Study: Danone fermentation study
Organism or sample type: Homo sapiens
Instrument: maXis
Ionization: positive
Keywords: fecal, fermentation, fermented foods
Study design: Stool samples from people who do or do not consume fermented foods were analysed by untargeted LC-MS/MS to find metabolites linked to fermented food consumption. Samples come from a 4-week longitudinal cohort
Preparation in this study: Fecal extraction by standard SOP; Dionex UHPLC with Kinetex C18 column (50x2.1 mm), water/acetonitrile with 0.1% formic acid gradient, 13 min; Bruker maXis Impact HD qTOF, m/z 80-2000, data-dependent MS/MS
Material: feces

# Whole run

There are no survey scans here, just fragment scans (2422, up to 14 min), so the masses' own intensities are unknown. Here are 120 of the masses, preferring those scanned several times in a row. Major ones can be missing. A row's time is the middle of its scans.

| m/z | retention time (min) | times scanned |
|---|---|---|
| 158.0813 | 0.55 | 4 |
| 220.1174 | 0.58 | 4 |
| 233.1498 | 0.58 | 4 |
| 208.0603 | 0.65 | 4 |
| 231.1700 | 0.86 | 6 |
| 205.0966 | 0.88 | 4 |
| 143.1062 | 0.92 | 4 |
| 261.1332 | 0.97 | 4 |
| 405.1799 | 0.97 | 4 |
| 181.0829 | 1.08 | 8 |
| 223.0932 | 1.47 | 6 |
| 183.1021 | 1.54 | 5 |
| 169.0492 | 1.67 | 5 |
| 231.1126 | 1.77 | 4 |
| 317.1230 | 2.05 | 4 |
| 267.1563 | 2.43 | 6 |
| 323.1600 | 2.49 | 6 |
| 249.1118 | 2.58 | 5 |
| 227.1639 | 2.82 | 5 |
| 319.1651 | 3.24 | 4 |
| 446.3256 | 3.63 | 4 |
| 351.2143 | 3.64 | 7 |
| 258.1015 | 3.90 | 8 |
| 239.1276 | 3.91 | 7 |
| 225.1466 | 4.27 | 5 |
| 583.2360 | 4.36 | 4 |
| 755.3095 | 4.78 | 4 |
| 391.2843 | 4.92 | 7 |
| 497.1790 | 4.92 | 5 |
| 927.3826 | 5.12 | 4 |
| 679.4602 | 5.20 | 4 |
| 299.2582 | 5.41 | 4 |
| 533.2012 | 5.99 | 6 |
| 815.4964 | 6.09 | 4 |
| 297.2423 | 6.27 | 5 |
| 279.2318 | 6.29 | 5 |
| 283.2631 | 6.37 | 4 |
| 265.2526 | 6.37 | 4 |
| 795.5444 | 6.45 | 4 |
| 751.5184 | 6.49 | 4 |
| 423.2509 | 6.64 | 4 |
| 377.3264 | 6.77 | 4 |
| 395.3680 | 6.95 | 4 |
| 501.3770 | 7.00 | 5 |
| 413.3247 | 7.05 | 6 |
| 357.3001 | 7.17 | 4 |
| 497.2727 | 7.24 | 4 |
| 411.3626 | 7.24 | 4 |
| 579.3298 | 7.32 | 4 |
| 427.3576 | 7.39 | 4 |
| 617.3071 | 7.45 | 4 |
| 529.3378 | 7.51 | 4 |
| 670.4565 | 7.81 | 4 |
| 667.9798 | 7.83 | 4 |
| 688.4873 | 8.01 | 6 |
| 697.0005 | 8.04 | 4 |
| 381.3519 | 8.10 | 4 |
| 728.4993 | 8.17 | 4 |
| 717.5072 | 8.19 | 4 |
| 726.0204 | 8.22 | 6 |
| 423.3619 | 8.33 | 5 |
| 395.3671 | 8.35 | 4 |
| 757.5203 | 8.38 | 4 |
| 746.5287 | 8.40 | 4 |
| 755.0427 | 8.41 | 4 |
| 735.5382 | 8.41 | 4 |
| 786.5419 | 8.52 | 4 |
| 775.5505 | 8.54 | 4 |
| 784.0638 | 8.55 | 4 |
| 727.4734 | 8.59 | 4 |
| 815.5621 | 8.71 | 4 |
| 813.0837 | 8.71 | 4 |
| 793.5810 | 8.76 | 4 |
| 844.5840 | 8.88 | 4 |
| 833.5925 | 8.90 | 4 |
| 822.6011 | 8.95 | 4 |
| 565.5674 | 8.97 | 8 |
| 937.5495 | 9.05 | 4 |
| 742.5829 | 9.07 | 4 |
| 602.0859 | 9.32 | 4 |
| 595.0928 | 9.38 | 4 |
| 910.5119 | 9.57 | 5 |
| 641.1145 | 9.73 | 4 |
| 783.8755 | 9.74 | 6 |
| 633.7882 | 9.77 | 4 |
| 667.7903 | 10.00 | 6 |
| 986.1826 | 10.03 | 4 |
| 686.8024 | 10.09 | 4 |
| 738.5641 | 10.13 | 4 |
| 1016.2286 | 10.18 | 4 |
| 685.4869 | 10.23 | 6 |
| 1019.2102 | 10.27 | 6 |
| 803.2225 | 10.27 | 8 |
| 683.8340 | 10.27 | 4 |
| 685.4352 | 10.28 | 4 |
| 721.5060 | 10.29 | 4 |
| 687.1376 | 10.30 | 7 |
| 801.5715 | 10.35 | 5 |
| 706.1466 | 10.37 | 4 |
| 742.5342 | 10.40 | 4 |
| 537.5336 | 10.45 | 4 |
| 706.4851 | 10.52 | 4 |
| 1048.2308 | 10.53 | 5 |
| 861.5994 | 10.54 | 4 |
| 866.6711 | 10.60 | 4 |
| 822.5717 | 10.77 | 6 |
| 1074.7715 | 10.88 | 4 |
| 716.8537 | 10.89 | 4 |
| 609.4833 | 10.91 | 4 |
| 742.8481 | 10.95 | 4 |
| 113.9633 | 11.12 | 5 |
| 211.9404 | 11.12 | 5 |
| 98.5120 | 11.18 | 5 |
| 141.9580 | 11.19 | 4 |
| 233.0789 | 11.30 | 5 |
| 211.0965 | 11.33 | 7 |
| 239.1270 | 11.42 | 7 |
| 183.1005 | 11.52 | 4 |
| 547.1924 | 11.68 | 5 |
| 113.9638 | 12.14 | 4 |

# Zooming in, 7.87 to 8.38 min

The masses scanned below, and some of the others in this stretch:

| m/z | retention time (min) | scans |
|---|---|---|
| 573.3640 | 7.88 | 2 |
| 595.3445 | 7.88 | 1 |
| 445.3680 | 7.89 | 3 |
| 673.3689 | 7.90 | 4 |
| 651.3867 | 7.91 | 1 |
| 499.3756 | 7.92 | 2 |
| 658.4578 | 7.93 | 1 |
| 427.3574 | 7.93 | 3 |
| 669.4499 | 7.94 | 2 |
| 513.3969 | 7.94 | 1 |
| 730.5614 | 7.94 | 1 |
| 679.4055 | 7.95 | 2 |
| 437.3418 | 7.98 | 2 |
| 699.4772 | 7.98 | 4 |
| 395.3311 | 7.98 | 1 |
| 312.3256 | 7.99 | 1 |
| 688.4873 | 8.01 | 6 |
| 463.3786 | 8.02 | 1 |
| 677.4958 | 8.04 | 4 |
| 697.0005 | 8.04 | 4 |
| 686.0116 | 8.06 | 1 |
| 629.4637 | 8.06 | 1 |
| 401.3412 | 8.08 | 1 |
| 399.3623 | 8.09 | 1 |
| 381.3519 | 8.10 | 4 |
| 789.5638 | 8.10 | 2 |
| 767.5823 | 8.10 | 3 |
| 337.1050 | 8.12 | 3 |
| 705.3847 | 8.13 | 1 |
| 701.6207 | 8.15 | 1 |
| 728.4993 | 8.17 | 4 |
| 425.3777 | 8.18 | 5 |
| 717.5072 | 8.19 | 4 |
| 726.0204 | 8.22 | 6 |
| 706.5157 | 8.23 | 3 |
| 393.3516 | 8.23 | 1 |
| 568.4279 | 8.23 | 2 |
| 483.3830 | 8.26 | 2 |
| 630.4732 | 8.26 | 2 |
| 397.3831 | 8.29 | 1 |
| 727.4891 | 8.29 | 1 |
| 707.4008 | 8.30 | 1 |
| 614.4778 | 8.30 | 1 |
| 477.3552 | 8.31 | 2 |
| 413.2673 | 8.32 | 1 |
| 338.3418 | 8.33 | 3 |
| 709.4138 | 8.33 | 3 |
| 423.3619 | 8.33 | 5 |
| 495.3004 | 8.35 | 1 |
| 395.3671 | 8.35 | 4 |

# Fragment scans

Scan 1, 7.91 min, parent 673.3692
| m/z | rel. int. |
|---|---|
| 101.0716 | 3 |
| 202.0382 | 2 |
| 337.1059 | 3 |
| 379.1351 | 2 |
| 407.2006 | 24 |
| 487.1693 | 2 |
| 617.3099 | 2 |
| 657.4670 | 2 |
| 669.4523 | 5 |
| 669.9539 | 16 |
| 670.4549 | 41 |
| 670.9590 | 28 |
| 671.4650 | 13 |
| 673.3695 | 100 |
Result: Tentative composition C39H54NaO8+. Another ion of the same compound would help confirm this.

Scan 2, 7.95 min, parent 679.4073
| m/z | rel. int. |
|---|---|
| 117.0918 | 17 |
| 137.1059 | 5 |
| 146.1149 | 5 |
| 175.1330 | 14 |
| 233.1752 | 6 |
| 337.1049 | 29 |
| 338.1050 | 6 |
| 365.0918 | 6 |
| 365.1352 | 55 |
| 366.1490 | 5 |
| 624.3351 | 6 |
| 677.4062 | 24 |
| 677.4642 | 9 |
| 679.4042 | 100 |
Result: Tentative composition C37H59O11+. This scan alone may not settle the call.

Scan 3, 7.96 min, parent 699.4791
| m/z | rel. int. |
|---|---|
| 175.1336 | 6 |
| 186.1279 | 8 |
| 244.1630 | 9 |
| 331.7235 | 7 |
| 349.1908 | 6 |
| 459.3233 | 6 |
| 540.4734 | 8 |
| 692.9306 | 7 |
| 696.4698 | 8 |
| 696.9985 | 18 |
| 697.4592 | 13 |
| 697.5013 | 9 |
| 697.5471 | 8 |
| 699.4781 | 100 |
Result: Tentative composition C40H68NaO8+. Another ion of the same compound would help confirm this.

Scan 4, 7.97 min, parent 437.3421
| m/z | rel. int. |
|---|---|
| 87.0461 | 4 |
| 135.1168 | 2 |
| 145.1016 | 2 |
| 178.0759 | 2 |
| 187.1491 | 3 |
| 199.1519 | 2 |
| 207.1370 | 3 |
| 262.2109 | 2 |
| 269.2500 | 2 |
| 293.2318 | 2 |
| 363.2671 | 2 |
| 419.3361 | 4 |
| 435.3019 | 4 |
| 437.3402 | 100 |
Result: Tentative composition C30H45O2+. This scan alone may not settle the call.

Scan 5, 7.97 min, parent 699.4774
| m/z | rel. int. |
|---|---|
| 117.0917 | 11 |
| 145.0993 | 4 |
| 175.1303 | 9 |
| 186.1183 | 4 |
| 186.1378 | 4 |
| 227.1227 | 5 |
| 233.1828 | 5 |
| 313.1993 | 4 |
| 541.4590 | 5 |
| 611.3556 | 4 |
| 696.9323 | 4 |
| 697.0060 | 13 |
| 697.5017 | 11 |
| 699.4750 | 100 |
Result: Tentative composition C40H68NaO8+. Another ion of the same compound would help confirm this.

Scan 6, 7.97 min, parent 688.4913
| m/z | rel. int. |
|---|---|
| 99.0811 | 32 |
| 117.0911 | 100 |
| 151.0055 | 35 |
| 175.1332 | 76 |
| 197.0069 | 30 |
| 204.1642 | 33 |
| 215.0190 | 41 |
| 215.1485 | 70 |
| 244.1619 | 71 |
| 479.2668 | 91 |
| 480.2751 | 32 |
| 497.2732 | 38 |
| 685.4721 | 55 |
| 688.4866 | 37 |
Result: By mass alone: 117.0911 C6H13O2+, 99.0811 C6H11O+. Formula: undetermined. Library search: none.

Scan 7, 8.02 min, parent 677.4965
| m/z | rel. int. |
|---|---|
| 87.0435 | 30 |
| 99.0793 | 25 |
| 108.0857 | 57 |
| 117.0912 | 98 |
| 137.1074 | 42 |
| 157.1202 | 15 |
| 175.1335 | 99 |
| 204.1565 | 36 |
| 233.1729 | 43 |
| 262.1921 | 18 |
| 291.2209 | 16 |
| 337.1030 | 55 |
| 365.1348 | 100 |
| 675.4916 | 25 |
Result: Tentative composition C40H69O8+. This scan alone may not settle the call.

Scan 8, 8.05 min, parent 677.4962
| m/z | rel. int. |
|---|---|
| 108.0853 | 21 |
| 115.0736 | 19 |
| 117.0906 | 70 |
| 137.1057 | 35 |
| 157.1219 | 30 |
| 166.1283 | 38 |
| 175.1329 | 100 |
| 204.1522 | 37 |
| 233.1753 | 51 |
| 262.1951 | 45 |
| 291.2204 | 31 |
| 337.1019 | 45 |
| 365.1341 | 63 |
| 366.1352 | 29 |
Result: Tentative composition C40H69O8+. This scan alone may not settle the call.

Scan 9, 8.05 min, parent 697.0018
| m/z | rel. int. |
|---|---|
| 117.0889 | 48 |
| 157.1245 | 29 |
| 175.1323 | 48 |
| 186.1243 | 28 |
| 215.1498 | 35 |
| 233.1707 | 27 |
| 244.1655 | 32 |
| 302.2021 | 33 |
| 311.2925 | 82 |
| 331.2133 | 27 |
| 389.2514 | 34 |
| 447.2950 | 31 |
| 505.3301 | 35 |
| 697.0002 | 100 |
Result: Formula: undetermined. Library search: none.

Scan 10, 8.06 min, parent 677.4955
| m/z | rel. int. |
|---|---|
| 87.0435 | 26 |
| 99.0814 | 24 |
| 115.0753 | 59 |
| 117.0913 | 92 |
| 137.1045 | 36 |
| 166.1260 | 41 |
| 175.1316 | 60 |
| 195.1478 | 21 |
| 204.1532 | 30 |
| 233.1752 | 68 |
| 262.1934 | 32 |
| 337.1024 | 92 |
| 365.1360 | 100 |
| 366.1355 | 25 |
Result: Tentative composition C40H69O8+. This scan alone may not settle the call.

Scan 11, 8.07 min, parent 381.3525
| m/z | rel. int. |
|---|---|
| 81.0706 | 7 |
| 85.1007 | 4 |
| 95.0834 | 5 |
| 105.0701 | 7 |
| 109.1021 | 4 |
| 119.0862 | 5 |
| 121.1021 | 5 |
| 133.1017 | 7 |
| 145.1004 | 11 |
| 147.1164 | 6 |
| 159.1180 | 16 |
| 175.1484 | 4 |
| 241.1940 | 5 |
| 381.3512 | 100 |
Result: Composition C28H45+; not identified further.
Peaks:
381.3512 precursor
241.1940 C18H25+ loss of C10H20
175.1484 C13H19+
147.1164 C11H15+
145.1004 C11H13+
133.1017 C10H13+
119.0862 C9H11+
105.0701 C8H9+
85.1007 C6H13+
81.0706 C6H9+

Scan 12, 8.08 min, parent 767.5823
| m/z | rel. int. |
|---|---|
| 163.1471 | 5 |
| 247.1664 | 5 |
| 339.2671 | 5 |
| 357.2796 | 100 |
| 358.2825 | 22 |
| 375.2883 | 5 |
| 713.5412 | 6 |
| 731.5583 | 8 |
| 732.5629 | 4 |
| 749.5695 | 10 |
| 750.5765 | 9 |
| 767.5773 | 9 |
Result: Ion C48H79O7+, likely [M+H]+ of C48H78O7; structure open. Likely class: Steroids and steroid derivatives.
Peaks:
767.5773 precursor
749.5695 C48H77O6+ loss of H2O
731.5583 C48H75O5+ loss of 2 H2O
375.2883 C24H39O3+
357.2796 C24H37O2+
339.2671 C24H35O+
163.1471 C12H19+
Candidates for C48H78O7 [M+H]+, with the chance of each:
CC(CCC(=O)OC1CCC2(C)C(C1)CC(O)C1C2CCC2(C)C(C(C)CCC(=O)O)CCC12)C1CCC2C3C(O)CC4CC(O)CCC4(C)C3CCC12C: 0.12
CC(CCC(=O)OC1CCC2(C)C(CCC3C2CC(O)C2(C)C(C(C)CCC(=O)O)CCC32)C1)C1CCC2C3CCC4CC(O)CCC4(C)C3CC(O)C12C: 0.08
CC(CCC(=O)O)C1CCC2C3C(O)CC4CC(OC(=O)CCC(C)C5CCC6C7CCC8CC(O)CCC8(C)C7CC(O)C56C)CCC4(C)C3CCC12C: 0.03
CC(CCC(=O)OC1CCC2(C)C(C1)CC(O)C1C2CCC2(C)C(C(C)CCC(=O)O)CCC12)C1CCC2C3CC(O)C4CC(O)CCC4(C)C3CCC12C: 0.03
CC(CCC(=O)OC1CC2CC(O)CCC2(C)C2CCC3(C)C(C(C)CCC(=O)O)CCC3C12)C1CCC2C3C(O)CC4CC(O)CCC4(C)C3CCC12C: 0.03
something else: 0.71

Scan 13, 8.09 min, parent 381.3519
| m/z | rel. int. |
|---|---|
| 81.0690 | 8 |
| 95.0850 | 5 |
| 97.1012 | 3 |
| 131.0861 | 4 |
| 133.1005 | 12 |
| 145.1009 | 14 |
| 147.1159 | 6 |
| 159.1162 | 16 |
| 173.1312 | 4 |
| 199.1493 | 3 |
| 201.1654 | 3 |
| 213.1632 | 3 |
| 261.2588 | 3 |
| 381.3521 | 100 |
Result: Ion C28H45+, likely [M+H-2H2O]+ of C28H48O2; structure open.
Peaks:
381.3521 precursor
213.1632 C16H21+ loss of C12H24
173.1312 C13H17+
159.1162 C12H15+
147.1159 C11H15+
145.1009 C11H13+
133.1005 C10H13+
131.0861 C10H11+
97.1012 C7H13+
95.0850 C7H11+
81.0690 C6H9+
Candidates for C28H48O2 [M+H-2H2O]+, with the chance of each:
CC(C)C(C)CCC(C)C1CCC2C3C(O)C=C4CC(O)CCC4(C)C3CCC12C: 0.10
something else: 0.90

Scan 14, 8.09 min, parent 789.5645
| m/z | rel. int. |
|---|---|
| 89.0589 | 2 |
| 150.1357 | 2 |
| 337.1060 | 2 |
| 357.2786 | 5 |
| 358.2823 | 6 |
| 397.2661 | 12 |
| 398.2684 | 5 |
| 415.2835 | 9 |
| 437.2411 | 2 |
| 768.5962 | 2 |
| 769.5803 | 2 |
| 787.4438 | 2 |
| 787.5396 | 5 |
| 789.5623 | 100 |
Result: Comes out with scan 12, and the two masses fit one molecule, C48H78O7, as [M+H]+ there and [M+Na]+ here. That would make the ion C48H78NaO7+.

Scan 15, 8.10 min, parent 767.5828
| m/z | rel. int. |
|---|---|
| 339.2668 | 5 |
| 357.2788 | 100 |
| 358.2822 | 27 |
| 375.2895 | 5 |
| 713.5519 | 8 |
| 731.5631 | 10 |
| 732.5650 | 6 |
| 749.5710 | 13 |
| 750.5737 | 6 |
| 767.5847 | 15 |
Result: Ion C48H79O7+, likely [M+H]+ of C48H78O7; structure open.
Peaks:
767.5847 precursor
749.5710 C48H77O6+ loss of H2O
731.5631 C48H75O5+ loss of 2 H2O
713.5519 C48H73O4+ loss of 3 H2O
375.2895 C24H39O3+
357.2788 C24H37O2+
339.2668 C24H35O+
Candidates for C48H78O7 [M+H]+, with the chance of each:
CC(CCC(=O)OC1CCC2(C)C(C1)CC(O)C1C2CCC2(C)C(C(C)CCC(=O)O)CCC12)C1CCC2C3C(O)CC4CC(O)CCC4(C)C3CCC12C: 0.12
CC(CCC(=O)OC1CCC2(C)C(CCC3C2CC(O)C2(C)C(C(C)CCC(=O)O)CCC32)C1)C1CCC2C3CCC4CC(O)CCC4(C)C3CC(O)C12C: 0.08
CC(CCC(=O)O)C1CCC2C3C(O)CC4CC(OC(=O)CCC(C)C5CCC6C7CCC8CC(O)CCC8(C)C7CC(O)C56C)CCC4(C)C3CCC12C: 0.03
CC(CCC(=O)OC1CCC2(C)C(C1)CC(O)C1C2CCC2(C)C(C(C)CCC(=O)O)CCC12)C1CCC2C3CC(O)C4CC(O)CCC4(C)C3CCC12C: 0.03
CC(CCC(=O)OC1CC2CC(O)CCC2(C)C2CCC3(C)C(C(C)CCC(=O)O)CCC3C12)C1CCC2C3C(O)CC4CC(O)CCC4(C)C3CCC12C: 0.03
something else: 0.71

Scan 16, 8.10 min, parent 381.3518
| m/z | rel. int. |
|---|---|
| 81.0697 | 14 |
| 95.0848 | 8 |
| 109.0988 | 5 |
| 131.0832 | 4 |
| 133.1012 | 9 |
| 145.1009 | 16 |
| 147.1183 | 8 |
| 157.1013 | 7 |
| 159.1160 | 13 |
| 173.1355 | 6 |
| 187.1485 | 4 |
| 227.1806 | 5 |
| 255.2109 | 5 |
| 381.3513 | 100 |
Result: Composition C28H45+; not identified further. Likely class: Steroids and steroid derivatives.
Peaks:
381.3513 precursor
255.2109 C19H27+ loss of C9H18
187.1485 C14H19+ loss of C14H26
159.1160 C12H15+
157.1013 C12H13+
145.1009 C11H13+
133.1012 C10H13+
95.0848 C7H11+
81.0697 C6H9+

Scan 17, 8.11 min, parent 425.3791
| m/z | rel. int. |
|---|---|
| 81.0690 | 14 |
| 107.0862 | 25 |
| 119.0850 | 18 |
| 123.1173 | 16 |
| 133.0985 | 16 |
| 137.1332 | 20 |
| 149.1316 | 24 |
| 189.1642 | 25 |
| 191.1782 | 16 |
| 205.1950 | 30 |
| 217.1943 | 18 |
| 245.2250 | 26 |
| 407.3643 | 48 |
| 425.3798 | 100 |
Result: Composition C30H49O+; not identified further.
Peaks:
425.3798 precursor
407.3643 C30H47+ loss of H2O
245.2250 C18H29+ loss of C12H20O
217.1943 C16H25+
205.1950 C15H25+
191.1782 C14H23+
189.1642 C14H21+
149.1316 C11H17+
137.1332 C10H17+
123.1173 C9H15+
119.0850 C9H11+
107.0862 C8H11+
81.0690 C6H9+

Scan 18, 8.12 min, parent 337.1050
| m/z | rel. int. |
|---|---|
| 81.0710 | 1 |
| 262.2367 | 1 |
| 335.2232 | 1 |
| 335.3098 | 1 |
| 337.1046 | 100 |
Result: Tentative composition C18H18NaO5+. This scan alone may not settle the call.

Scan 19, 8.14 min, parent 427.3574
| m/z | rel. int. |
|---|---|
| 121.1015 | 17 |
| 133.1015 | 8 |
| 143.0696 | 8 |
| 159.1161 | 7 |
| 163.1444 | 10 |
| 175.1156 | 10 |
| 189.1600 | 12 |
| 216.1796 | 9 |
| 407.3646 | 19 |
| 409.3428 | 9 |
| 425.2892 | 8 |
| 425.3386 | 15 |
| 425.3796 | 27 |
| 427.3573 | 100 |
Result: Tentative composition C29H47O2+.

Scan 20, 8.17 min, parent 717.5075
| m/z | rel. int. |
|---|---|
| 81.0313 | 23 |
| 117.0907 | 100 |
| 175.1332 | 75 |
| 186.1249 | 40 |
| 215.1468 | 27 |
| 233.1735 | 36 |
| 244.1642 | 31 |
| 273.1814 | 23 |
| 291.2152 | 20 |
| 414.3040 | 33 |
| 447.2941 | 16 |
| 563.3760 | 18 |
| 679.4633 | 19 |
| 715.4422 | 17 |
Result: Formula: undetermined. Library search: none.

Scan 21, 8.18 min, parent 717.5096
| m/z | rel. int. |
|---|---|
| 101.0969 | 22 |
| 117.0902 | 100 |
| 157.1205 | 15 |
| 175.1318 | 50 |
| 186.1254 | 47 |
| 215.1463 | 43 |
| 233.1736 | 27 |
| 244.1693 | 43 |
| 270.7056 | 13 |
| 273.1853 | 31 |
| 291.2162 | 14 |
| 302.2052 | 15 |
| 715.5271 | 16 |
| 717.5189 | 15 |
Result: Formula: undetermined. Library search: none.

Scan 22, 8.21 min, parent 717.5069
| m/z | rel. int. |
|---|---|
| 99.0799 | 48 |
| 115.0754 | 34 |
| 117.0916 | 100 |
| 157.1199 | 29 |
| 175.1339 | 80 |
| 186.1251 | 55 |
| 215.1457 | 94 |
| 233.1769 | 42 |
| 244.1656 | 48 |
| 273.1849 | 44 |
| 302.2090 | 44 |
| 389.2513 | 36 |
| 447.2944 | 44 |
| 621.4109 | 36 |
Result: By mass alone: 117.0916 C6H13O2+, 115.0754 C6H11O2+. Formula: undetermined. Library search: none.

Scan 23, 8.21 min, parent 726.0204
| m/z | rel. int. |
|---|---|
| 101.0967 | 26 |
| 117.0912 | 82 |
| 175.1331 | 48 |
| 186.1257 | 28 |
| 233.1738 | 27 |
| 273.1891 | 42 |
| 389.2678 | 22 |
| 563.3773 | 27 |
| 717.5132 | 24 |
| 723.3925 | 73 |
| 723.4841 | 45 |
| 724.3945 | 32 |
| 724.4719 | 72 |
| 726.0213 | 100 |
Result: By mass alone: 117.0912 C6H13O2+, 101.0967 C6H13O+. Formula: undetermined. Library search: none.

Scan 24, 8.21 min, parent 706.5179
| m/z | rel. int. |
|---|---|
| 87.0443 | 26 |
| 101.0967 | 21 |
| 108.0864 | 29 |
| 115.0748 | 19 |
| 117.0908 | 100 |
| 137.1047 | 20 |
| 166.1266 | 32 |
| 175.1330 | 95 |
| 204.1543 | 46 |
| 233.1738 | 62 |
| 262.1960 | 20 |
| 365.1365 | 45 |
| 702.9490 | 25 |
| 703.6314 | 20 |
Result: By mass alone: 101.0967 C6H13O+, 87.0443 C4H7O2+. Formula: undetermined. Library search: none.

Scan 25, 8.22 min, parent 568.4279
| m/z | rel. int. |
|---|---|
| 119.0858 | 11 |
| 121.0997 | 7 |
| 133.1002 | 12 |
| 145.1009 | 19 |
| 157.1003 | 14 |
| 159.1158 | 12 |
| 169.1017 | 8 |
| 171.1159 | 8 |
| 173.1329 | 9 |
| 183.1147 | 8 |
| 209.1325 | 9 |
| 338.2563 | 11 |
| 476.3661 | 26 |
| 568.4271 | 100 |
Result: By mass alone: 173.1329 C13H17+, 171.1159 C13H15+, 169.1017 C13H13+, 159.1158 C12H15+, 157.1003 C12H13+, 145.1009 C11H13+, 133.1002 C10H13+, 119.0858 C9H11+. Formula: undetermined. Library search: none.

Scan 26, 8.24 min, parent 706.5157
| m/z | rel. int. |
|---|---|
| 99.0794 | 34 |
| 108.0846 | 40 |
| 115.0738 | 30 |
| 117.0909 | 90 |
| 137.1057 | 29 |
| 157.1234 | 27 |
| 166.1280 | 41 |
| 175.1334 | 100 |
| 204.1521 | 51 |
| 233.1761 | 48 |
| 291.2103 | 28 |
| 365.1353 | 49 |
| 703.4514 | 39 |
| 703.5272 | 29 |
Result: By mass alone: 117.0909 C6H13O2+. Formula: undetermined. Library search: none.

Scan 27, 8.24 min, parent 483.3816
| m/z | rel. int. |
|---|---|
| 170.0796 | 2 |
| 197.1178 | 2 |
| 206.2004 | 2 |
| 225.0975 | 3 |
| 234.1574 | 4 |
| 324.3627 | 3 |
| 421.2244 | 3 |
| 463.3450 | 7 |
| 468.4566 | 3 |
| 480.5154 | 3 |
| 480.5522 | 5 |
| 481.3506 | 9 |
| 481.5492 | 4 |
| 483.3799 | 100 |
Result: Tentative composition C32H51O3+. This scan alone may not settle the call.

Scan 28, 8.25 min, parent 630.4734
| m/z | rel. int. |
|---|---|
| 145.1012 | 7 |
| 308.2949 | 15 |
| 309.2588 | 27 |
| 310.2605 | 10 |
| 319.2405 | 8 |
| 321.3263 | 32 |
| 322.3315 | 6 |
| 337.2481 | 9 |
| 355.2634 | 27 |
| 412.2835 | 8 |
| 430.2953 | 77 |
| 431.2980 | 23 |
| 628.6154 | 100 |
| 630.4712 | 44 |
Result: By mass alone: 145.1012 C11H13+. Formula: undetermined. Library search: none.

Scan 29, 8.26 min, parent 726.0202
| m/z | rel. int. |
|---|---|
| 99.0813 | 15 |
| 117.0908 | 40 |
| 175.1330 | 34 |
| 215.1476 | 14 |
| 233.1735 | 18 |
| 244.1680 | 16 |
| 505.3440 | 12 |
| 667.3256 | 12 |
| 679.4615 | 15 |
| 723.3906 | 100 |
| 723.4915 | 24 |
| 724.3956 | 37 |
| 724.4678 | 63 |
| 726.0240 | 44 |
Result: Formula: undetermined. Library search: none.

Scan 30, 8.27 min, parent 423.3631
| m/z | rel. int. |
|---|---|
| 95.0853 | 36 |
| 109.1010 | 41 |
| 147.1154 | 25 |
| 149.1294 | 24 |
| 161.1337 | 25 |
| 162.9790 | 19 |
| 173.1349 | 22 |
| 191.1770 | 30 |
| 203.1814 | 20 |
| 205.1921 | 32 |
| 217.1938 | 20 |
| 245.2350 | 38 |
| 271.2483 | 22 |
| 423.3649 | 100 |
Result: By mass alone: 109.1010 C8H13+, 95.0853 C7H11+. Formula: undetermined. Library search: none.

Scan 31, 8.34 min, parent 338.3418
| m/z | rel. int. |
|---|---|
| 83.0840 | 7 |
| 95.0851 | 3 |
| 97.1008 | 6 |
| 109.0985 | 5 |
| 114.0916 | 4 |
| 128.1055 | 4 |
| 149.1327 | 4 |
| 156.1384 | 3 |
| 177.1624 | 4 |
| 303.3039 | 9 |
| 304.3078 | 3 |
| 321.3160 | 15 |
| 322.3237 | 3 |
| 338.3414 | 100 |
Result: Ion C22H44NO+, likely [M+H]+ of C22H43NO; structure open. Likely class: Fatty Acyls.
Peaks:
338.3414 precursor
321.3160 C22H41O+ loss of NH3
303.3039 C22H39+ loss of H2O + NH3
177.1624 C13H21+
156.1384 C9H18NO+ loss of C13H26
149.1327 C11H17+
114.0916 C6H12NO+
97.1008 C7H13+
95.0851 C7H11+

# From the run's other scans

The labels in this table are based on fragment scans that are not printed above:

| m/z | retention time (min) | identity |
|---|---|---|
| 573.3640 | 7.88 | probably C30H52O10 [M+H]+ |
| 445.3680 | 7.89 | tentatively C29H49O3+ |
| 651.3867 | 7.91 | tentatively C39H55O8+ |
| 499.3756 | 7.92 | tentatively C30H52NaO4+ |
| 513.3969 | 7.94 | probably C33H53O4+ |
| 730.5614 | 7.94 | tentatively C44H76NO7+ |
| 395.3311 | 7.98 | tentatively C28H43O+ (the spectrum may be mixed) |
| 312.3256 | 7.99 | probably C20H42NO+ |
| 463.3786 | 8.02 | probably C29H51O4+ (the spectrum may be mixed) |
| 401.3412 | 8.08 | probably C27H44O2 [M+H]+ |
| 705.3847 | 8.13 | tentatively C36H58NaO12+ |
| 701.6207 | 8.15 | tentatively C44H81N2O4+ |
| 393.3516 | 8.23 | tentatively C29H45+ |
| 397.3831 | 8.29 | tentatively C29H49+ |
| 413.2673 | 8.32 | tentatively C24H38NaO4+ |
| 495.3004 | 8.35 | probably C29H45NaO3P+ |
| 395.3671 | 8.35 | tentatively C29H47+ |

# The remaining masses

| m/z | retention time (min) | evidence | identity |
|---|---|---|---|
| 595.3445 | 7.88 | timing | probably [M+Na]+ of the molecule that gives 573.3640 (C30H52O10) |
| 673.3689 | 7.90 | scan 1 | tentatively C39H54NaO8+ |
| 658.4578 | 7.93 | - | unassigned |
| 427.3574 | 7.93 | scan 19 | tentatively C29H47O2+ |
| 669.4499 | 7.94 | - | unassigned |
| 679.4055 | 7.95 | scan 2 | tentatively C37H59O11+ |
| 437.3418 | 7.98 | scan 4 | tentatively C30H45O2+ |
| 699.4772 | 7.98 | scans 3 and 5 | tentatively C40H68NaO8+ |
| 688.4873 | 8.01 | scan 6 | unassigned |
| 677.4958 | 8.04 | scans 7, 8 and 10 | tentatively C40H69O8+ |
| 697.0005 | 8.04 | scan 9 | unassigned |
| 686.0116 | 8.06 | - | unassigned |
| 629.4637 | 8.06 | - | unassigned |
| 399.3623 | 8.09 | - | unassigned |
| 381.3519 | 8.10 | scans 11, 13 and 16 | probably C28H48O2 [M+H-2H2O]+ |
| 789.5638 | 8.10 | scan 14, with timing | probably [M+Na]+ of the molecule that gives 767.5823 (C48H78O7) |
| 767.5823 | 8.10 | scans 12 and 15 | probably C48H78O7 [M+H]+ |
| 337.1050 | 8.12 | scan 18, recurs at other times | tentatively C18H18NaO5+ (perhaps background, or a peak's tail) |
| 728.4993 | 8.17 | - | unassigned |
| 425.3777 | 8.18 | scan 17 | C30H49O+ |
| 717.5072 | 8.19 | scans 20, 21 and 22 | unassigned |
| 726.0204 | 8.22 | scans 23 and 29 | unassigned |
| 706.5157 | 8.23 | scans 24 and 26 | unassigned |
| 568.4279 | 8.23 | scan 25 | unassigned |
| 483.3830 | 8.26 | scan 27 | tentatively C32H51O3+ |
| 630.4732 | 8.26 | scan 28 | unassigned |
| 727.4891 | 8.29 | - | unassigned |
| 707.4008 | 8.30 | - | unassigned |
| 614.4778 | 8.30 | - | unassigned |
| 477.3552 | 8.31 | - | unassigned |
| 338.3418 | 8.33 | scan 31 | probably C22H43NO [M+H]+ |
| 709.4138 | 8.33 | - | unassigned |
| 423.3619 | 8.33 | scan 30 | unassigned |

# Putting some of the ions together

- At 7.88 min, 2 masses probably come from one molecule, C30H52O10: 573.3640 [M+H]+ and 595.3445 [M+Na]+.
- At 8.10 min, 2 masses probably come from one molecule, C48H78O7: 767.5823 [M+H]+ and 789.5638 [M+Na]+.